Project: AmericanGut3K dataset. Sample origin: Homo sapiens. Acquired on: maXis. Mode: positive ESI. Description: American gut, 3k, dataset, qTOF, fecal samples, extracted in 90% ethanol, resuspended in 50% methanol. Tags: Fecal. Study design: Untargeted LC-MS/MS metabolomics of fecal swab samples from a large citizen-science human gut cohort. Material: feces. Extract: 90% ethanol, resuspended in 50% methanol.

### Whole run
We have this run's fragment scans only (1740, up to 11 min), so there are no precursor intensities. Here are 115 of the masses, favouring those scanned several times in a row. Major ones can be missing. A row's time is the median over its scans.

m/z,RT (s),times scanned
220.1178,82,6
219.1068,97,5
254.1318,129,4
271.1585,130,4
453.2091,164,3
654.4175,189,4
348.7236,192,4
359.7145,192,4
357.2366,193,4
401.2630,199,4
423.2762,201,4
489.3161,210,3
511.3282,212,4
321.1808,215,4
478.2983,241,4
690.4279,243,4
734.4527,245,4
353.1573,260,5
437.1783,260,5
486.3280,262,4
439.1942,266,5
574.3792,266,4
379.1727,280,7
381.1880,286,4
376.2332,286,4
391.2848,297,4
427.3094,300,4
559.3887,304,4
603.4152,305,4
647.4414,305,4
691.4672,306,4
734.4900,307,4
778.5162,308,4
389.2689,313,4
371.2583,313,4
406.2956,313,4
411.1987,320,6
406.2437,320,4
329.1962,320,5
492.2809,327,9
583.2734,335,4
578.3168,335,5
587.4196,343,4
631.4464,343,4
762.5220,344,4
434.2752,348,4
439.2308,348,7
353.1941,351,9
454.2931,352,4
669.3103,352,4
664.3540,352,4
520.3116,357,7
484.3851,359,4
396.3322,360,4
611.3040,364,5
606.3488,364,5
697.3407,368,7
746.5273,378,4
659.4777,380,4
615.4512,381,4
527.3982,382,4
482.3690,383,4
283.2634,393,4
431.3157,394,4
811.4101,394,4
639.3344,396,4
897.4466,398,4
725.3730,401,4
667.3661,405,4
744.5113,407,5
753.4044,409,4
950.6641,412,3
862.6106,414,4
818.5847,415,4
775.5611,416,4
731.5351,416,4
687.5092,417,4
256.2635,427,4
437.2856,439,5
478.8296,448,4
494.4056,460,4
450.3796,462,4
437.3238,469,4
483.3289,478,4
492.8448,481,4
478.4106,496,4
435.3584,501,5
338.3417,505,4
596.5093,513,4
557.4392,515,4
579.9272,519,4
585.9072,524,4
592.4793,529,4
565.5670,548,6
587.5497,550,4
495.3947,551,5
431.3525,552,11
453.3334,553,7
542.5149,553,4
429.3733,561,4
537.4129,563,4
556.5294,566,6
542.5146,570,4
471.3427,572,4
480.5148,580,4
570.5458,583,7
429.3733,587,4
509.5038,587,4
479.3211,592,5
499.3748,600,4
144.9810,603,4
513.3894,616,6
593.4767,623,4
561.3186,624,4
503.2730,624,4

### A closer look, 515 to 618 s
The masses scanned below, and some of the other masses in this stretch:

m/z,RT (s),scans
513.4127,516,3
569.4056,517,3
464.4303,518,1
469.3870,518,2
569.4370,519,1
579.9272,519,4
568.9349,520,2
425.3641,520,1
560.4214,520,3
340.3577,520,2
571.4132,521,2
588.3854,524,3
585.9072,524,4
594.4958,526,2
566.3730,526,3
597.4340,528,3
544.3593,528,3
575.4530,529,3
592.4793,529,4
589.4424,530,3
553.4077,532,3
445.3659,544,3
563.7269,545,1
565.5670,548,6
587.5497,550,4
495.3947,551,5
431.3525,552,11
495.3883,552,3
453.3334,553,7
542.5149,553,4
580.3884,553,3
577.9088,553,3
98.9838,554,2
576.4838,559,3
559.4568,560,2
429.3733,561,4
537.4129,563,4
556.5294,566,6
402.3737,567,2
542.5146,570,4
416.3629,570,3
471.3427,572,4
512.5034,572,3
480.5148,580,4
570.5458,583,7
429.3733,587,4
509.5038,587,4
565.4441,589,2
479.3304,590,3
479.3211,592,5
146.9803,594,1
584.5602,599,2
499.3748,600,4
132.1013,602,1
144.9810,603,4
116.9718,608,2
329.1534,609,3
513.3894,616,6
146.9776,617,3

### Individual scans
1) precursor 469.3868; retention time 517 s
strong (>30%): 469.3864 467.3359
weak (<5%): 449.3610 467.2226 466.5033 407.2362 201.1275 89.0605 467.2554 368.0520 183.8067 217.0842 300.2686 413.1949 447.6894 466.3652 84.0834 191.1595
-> Ion formula probably C26H54NaO5+. Another ion of the same compound would help confirm this.

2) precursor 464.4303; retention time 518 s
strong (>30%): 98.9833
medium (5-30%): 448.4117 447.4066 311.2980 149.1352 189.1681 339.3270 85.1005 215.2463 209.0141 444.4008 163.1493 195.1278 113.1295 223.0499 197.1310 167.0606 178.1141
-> Ion formula probably C26H58NO5+. This scan alone may not settle the call. Some main peaks are unassigned, so the spectrum may be mixed.

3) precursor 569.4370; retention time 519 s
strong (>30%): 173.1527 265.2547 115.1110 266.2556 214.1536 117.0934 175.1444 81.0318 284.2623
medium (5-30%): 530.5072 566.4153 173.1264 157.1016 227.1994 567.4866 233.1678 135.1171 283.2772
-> Low-mass fragments fit 157.1016 C12H13+, 135.1171 C10H15+. No formula scored well. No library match.

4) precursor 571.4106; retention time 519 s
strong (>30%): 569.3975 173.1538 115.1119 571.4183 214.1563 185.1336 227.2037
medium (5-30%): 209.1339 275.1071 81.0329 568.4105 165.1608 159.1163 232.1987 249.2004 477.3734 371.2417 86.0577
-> Ion formula probably C34H55N2O5+.

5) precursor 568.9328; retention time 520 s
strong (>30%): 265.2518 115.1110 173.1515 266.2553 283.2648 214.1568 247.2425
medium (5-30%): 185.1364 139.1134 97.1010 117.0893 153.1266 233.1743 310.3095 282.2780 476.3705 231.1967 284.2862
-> Low-mass fragments fit 97.1010 C7H13+. No formula scored well. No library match.

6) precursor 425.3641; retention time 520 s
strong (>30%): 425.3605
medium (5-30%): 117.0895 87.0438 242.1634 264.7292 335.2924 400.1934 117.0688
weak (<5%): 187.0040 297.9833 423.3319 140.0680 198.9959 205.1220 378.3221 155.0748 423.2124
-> Ion formula probably C26H49O4+. This scan alone may not settle the call.

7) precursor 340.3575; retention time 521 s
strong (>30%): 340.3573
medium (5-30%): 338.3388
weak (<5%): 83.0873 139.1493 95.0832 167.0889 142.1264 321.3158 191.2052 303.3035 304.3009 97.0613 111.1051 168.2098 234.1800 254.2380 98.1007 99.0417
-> Ion formula probably C22H46NO+.

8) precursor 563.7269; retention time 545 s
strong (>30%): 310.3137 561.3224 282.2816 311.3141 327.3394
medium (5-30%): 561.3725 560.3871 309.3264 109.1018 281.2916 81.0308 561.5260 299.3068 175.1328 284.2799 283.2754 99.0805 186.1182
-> Low-mass fragments fit 109.1018 C8H13+, 99.0805 C6H11O+. No formula scored well. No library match.

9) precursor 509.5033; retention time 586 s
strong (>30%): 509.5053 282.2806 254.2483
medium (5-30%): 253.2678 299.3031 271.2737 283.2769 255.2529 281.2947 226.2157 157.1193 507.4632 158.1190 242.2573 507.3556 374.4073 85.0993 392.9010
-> Ion formula probably C32H65N2O2+. This scan alone may not settle the call.

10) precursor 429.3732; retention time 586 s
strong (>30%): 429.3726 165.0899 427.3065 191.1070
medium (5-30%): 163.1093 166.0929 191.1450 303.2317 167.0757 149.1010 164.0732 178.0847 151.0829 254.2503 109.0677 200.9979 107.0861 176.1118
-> The ion is C29H49O2+.

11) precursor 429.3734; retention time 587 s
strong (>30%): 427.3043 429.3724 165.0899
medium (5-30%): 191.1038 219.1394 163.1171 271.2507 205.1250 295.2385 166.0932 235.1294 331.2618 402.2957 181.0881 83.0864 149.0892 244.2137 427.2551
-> The ion is C29H49O2+. This scan alone may not settle the call.

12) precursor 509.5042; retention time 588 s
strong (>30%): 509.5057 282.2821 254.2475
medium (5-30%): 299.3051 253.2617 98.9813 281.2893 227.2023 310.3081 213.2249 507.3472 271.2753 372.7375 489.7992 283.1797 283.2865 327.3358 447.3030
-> Ion formula probably C32H65N2O2+. This scan alone may not settle the call.

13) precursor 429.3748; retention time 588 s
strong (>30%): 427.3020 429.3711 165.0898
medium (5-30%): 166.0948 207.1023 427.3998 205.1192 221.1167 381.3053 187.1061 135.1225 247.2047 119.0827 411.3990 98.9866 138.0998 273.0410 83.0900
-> The ion is C29H49O2+. This scan alone may not settle the call.

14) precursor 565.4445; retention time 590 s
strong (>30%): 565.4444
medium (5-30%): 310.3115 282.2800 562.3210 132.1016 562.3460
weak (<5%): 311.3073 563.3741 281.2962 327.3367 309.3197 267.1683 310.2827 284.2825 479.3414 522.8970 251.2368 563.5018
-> Ion formula probably C32H62NaO6+. Another ion of the same compound would help confirm this.

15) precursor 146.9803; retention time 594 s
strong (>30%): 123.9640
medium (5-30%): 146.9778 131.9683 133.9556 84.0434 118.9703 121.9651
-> Reads as inorganic or metal-containing ion.

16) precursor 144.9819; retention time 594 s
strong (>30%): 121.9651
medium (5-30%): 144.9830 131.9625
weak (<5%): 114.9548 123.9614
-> Reads as inorganic or metal-containing ion.

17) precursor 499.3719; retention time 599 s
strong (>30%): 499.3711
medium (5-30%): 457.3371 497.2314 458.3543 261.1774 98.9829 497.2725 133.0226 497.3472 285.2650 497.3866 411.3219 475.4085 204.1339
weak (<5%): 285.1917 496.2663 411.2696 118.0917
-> No formula scored well. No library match.

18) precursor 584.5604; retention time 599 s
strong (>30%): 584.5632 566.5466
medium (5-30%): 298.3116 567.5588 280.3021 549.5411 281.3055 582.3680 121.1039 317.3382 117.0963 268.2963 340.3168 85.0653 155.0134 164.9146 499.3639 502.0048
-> The ion is C36H74NO4+.

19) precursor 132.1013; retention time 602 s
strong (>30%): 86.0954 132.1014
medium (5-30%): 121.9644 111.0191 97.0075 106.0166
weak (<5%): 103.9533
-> C6H14NO2+; most likely C6H13NO2 as [M+H]+. No structure assigned. This scan alone may not settle the call.
Candidates for C6H13NO2 [M+H]+, with the chance of each:
  Leucine, CC(C)CC(N)C(=O)O 0.45
  Isoleucine, CCC(C)C(N)C(=O)O 0.07
  none of these 0.48
Peak assignments:
  86.0954 = C5H12N+
  132.1014 = C6H14NO2+ precursor

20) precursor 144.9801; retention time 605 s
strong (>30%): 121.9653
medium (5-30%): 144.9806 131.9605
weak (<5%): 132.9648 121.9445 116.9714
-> Reads as inorganic or metal-containing ion.

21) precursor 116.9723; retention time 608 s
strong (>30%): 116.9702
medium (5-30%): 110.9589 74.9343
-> Reads as inorganic or metal-containing ion. This scan alone may not settle the call.

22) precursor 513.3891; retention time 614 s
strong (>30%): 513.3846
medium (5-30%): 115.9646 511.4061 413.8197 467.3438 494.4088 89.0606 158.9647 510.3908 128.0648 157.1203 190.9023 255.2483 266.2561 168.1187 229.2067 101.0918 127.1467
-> Low-mass fragments fit 89.0606 C4H9O2+. No formula scored well. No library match.

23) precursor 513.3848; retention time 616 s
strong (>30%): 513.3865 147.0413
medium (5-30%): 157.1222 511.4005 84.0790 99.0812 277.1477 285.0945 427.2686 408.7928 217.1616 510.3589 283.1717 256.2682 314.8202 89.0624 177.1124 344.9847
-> Low-mass fragments fit 157.1222 C9H17O2+, 99.0812 C6H11O+. No formula scored well. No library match.

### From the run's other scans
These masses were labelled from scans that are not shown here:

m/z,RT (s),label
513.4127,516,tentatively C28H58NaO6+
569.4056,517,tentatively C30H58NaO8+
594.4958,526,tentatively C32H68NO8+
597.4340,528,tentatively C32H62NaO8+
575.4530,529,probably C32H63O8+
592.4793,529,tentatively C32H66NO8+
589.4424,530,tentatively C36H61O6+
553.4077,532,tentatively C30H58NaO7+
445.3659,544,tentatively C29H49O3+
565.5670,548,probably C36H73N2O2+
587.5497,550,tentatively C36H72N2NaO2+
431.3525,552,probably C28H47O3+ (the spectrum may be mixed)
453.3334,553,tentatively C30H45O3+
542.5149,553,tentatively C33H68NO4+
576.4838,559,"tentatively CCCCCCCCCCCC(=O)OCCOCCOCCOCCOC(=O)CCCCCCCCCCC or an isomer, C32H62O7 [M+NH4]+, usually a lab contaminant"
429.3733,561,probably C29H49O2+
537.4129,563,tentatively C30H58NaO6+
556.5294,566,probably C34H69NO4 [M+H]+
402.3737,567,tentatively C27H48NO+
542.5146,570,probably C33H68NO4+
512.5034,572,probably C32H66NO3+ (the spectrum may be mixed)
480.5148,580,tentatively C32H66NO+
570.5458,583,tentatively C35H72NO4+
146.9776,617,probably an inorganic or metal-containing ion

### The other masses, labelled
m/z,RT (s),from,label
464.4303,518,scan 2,tentatively C26H58NO5+ (the spectrum may be mixed)
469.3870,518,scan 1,tentatively C26H54NaO5+
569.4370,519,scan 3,unlabelled
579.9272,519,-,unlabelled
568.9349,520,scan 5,unlabelled
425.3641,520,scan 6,tentatively C26H49O4+
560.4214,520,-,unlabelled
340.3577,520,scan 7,tentatively C22H46NO+
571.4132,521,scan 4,tentatively C34H55N2O5+
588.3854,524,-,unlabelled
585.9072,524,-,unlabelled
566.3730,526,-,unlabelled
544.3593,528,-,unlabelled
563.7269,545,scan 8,unlabelled
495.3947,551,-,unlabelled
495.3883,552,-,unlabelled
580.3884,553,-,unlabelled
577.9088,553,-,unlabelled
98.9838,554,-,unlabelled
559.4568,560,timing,"probably [M+H]+ of the molecule that gives 576.4838 (C32H62O7), usually a lab contaminant"
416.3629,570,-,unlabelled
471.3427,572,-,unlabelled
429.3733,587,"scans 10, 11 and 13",probably C29H49O2+
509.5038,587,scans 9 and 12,tentatively C32H65N2O2+
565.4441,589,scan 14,tentatively C32H62NaO6+
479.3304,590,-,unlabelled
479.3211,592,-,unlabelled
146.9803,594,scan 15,probably an inorganic or metal-containing ion
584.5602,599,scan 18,probably C36H74NO4+
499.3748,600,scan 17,unlabelled
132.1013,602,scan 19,probably C6H13NO2 [M+H]+
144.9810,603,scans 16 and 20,probably an inorganic or metal-containing ion
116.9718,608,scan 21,probably an inorganic or metal-containing ion
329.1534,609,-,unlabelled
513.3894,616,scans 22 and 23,unlabelled

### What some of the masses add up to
- At 559 s, 2 masses probably come from one molecule, tentatively CCCCCCCCCCCC(=O)OCCOCCOCCOCCOC(=O)CCCCCCCCCCC or an isomer (C32H62O7), usually a lab contaminant: 576.4838 [M+NH4]+ and 559.4568 [M+H]+.